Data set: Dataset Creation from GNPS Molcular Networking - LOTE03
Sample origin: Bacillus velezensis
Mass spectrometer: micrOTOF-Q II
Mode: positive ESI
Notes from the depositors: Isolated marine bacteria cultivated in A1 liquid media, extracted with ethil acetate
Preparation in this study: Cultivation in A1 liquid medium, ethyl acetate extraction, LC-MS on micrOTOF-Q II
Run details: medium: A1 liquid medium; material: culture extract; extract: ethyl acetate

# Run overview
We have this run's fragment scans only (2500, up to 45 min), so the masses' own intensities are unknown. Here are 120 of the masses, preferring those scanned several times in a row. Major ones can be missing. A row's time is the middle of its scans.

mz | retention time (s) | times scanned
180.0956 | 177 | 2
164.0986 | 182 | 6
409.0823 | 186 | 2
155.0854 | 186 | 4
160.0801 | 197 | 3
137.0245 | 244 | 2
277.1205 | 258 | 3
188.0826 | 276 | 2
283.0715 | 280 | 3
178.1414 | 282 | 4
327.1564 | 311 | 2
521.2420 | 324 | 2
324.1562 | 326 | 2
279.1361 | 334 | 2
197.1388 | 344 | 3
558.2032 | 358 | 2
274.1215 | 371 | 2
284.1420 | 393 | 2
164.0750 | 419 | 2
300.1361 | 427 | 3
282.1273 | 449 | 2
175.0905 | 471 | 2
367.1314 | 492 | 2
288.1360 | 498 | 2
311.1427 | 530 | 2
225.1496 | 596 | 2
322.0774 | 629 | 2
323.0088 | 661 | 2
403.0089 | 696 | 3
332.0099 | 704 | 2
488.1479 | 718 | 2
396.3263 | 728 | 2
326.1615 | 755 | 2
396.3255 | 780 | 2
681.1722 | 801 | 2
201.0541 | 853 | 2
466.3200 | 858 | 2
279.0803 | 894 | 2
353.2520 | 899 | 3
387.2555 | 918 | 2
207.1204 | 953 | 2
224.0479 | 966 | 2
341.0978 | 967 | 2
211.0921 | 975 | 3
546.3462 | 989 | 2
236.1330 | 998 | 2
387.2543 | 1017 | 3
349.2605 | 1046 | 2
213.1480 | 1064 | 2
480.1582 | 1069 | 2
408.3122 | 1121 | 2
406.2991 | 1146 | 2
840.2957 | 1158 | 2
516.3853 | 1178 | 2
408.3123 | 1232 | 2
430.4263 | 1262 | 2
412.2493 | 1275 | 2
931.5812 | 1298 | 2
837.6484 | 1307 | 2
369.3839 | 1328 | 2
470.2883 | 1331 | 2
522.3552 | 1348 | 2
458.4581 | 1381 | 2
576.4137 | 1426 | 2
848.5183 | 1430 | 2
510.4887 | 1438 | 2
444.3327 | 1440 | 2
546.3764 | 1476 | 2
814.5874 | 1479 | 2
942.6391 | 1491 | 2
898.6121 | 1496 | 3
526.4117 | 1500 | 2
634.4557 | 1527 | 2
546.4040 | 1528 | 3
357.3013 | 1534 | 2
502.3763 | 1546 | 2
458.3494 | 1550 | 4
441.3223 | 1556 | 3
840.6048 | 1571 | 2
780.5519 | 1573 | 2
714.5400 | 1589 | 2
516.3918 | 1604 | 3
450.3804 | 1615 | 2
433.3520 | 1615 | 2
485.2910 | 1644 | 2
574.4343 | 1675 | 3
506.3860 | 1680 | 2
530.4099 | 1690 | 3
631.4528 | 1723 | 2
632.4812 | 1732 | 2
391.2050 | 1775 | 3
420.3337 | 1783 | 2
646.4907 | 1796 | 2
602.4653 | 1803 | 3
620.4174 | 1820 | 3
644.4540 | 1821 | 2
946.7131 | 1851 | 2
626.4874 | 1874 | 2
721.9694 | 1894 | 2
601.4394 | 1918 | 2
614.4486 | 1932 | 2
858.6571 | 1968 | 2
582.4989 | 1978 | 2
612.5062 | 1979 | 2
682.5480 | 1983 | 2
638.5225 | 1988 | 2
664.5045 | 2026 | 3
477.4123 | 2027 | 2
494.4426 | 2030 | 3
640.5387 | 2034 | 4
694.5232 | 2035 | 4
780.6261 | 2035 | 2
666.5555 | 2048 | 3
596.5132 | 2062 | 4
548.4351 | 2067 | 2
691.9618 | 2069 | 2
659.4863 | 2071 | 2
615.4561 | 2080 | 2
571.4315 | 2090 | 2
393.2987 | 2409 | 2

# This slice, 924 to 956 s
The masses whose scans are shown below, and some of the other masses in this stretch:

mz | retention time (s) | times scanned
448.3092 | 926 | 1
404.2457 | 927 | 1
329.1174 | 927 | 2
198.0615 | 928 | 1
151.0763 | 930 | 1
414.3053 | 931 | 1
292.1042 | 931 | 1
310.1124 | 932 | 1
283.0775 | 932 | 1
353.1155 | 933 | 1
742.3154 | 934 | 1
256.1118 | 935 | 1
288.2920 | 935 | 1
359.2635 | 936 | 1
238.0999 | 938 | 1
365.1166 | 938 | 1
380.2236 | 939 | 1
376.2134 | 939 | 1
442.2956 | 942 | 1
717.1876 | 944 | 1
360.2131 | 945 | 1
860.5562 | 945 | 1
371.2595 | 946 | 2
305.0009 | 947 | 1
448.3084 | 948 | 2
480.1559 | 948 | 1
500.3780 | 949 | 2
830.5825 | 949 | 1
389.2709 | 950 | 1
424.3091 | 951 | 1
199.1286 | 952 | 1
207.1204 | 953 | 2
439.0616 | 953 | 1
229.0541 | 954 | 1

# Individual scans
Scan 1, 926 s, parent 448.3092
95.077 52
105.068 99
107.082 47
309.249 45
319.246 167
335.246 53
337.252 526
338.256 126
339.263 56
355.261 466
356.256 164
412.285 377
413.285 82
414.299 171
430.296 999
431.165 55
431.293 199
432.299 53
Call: Ion formula C26H42NO5+; adduct and structure open. Confidence 1.00. Class: Steroids and steroid derivatives.
Peaks:
- 430.296: C26H40NO4+ (H2O lost)
- 412.285: C26H38NO3+ (2 H2O lost)
- 337.252: C24H33O+
- 319.246: C17H35O5+

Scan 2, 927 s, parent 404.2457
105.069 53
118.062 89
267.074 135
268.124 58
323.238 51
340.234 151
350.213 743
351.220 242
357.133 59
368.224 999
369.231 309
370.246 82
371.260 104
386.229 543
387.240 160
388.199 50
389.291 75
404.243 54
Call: Tentative composition C23H34NO5+. Confidence 0.61.
Peaks:
- 404.243: precursor
- 387.240: C23H33NO4+•
- 369.231: C23H31NO3+•
- 368.224: C23H30NO3+ (2 H2O lost)
- 350.213: C23H28NO2+ (3 H2O lost)

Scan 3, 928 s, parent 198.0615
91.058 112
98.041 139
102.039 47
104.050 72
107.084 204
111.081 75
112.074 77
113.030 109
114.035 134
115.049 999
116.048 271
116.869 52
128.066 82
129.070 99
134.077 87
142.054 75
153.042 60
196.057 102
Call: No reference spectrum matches. No confident formula.

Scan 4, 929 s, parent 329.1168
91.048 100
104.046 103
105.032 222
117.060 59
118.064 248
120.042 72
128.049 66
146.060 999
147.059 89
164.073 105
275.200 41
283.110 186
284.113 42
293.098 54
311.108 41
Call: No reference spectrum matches. Candidate ion formulas, none certain: C14H21N2O5S+ 0.21. Precursor loses CH2O2 to 283.110. Fragments with one fitting formula: 128.049 C9H6N+.

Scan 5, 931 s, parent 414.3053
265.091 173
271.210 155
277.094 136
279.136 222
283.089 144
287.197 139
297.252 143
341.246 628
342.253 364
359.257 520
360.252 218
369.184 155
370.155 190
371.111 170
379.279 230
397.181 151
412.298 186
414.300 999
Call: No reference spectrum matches. No confident formula.

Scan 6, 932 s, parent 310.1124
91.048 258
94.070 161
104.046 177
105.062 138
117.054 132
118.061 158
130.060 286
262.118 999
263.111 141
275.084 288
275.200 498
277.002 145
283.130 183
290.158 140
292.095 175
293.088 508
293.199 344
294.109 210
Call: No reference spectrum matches. No confident formula. Fragments with one fitting formula: 117.054 C5H9O3+.

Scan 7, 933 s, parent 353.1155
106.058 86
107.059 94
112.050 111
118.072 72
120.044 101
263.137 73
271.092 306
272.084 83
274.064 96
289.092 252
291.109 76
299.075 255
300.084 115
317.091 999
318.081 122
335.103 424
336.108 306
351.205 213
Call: C19H17N2O5+; most likely C19H16N2O5 as [M+H]+. No structure assigned. Confidence 0.82.
Peaks:
- 336.108: C19H16N2O4+•
- 335.103: C19H15N2O4+ (H2O lost)
- 317.091: C19H13N2O3+ (2 H2O lost)
- 120.044: C7H6NO+

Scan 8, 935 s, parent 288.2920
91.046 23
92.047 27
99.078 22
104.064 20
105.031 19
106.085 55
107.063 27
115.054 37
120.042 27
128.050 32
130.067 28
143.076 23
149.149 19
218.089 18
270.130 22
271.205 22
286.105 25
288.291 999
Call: Tentative composition C17H38NO2+.

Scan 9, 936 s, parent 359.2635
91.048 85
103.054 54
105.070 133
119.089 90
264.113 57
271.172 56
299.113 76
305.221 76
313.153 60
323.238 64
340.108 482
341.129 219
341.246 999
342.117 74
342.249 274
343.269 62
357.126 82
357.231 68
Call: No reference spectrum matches. No confident formula. Fragments with one fitting formula: 105.070 C8H9+, 103.054 C8H7+.

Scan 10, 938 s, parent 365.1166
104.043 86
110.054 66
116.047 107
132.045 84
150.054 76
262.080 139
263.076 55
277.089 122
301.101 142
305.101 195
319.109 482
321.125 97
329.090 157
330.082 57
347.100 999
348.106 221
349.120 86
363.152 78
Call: Tentative composition C20H17N2O5+.

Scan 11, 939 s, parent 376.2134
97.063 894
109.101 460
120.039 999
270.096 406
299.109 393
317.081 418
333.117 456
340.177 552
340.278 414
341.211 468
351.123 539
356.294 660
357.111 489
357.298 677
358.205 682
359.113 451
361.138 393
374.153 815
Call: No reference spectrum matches. No confident formula.

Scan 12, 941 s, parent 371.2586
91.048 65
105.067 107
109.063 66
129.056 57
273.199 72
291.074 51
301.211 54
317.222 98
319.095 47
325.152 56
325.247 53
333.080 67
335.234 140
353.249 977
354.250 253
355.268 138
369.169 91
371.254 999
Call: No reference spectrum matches. No confident formula. Precursor loses H2O to 353.249, 2 H2O to 335.234.

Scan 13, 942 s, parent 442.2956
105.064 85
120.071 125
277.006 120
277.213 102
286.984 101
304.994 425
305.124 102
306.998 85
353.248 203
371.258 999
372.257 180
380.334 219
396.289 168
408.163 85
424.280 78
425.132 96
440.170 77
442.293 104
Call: Tentative composition C27H40NO4+.

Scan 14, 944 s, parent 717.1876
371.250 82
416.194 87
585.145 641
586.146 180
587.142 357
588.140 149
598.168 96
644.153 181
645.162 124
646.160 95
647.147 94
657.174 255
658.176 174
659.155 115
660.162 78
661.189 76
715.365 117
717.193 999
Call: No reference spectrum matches. No confident formula. Precursor loses C5H7NO3 to 588.140, C5H8O4 to 585.145.

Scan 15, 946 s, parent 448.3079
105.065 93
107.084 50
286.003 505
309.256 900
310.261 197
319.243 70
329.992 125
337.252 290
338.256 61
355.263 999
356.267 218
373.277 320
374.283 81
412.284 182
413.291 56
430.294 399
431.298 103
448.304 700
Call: C26H42NO5+; most likely C26H41NO5 as [M+H]+. No structure assigned. Confidence 0.92. Class: Steroids and steroid derivatives.
Candidates for C26H41NO5 [M+H]+, with the chance of each:
- CC(CCC(=O)NCC(=O)O)C1CCC2C3CCC4CC(O)CCC4(C)C3CC(=O)C12C (in silico) 15%
- 7-oxo-glycolithocholate, CC(CCC(=O)NCC(=O)O)C1CCC2C3C(=O)CC4CC(O)CCC4(C)C3CCC12C 3%
- none of these 82%
Peaks:
- 448.304: precursor
- 430.294: C26H40NO4+ (H2O lost)
- 412.284: C26H38NO3+ (2 H2O lost)
- 355.263: C24H35O2+ (C2H7NO3 lost)
- 337.252: C24H33O+
- 319.243: C24H31+
- 309.256: C23H33+

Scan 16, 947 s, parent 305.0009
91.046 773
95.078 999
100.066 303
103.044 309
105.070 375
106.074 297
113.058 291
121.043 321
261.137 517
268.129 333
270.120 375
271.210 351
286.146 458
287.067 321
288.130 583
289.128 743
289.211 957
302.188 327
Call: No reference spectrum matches. No confident formula.

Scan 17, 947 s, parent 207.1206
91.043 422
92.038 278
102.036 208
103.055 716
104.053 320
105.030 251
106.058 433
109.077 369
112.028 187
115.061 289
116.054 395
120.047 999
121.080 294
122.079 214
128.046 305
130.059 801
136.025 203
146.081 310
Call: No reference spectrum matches. No confident formula. Fragments with one fitting formula: 146.081 C6H12NO3+, 103.055 C8H7+.

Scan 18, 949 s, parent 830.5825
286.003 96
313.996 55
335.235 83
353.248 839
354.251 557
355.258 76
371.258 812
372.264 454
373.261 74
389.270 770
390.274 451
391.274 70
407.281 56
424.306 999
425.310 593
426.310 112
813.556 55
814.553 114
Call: Tentatively 7-Ketodeoxycholic acid, CC(CCC(=O)O)C1CCC2C3C(=O)CC4CC(O)CCC4(C)C3CC(O)C12C (C24H38O5, [2M+NH4]+). Confidence 0.52. Class: Steroids and steroid derivatives. Another ion of the same compound would help confirm this.
Peaks:
- 814.553: C47H76NO10+ (CH4 lost)
- 813.556: C48H77O10+ (NH3 lost)
- 425.310: C21H45O8+
- 424.306: C24H42NO5+
- 407.281: C24H39O5+
- 390.274: C24H38O4+•
- 389.270: C24H37O4+
- 372.264: C24H36O3+•
- 371.258: C24H35O3+
- 354.251: C16H36NO7+
- 353.248: C24H33O2+
- 335.235: C24H31O+

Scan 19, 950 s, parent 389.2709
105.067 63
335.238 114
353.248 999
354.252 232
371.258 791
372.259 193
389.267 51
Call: C24H37O4+; most likely C24H36O4 as [M+H]+. No structure assigned. Confidence 0.79. Class: Steroids and steroid derivatives.
Peaks:
- 389.267: precursor
- 371.258: C24H35O3+ (H2O lost)
- 353.248: C24H33O2+ (2 H2O lost)
- 335.238: C24H31O+ (3 H2O lost)

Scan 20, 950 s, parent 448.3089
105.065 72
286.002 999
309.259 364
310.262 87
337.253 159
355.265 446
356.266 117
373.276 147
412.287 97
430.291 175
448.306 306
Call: Tentative composition C26H42NO5+.

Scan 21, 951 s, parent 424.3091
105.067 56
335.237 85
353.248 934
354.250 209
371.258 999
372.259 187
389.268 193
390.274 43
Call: Comes out with scan 18, and the two masses fit one molecule, C24H38O5, as [2M+NH4]+ there and [M+NH4]+ here. The ion is then C24H42NO5+.
Peaks:
- 389.268: C24H37O4+ (H2O + NH3 lost)
- 371.258: C24H35O3+ (2 H2O + NH3 lost)
- 353.248: C24H33O2+
- 335.237: C24H31O+

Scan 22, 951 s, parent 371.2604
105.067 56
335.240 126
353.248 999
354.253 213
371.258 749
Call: Ion formula C24H35O3+; adduct and structure open. Confidence 0.97.
Peaks:
- 371.258: precursor
- 353.248: C24H33O2+ (H2O lost)
- 335.240: C24H31O+ (2 H2O lost)

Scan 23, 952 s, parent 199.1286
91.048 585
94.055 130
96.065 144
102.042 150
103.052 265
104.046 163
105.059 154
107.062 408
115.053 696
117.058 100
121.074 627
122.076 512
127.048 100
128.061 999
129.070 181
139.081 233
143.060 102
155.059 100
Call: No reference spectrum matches. No confident formula.

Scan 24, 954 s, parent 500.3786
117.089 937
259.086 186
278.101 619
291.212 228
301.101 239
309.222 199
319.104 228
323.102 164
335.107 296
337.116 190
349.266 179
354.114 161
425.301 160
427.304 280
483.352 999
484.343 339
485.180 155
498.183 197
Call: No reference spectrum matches. No confident formula. Precursor loses NH3 to 483.352.

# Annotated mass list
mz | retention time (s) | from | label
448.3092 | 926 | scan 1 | C26H42NO5+
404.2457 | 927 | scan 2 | tentatively C23H34NO5+
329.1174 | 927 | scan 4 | unlabelled
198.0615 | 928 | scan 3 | unlabelled
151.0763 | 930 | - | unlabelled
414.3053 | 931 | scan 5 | unlabelled
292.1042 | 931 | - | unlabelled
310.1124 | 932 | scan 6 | unlabelled
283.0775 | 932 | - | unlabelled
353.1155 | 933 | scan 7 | probably C19H16N2O5 [M+H]+
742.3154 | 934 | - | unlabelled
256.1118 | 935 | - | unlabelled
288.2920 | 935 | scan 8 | tentatively C17H38NO2+
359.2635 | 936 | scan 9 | unlabelled
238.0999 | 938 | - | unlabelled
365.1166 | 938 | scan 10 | tentatively C20H17N2O5+
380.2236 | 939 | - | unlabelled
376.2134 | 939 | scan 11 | unlabelled
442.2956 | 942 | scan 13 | tentatively C27H40NO4+
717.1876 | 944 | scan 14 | unlabelled
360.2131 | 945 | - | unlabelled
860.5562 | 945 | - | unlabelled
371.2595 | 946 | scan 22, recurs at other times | C24H35O3+ (perhaps background, or a peak's tail)
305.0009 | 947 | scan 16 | unlabelled
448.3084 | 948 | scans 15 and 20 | probably C26H41NO5 [M+H]+
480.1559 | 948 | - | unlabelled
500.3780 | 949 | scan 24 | unlabelled
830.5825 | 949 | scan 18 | tentatively 7-Ketodeoxycholic acid, C24H38O5 [2M+NH4]+
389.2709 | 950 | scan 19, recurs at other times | probably C24H36O4 [M+H]+ (perhaps background, or a peak's tail)
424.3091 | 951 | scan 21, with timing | probably [M+NH4]+ of the molecule that gives 830.5825 (tentatively 7-Ketodeoxycholic acid)
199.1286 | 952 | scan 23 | unlabelled
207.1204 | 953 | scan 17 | unlabelled
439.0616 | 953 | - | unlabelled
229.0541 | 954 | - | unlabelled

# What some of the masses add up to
- At 949 s, 2 masses probably come from one molecule, tentatively 7-Ketodeoxycholic acid (C24H38O5): 830.5825 [2M+NH4]+ and 424.3091 [M+NH4]+.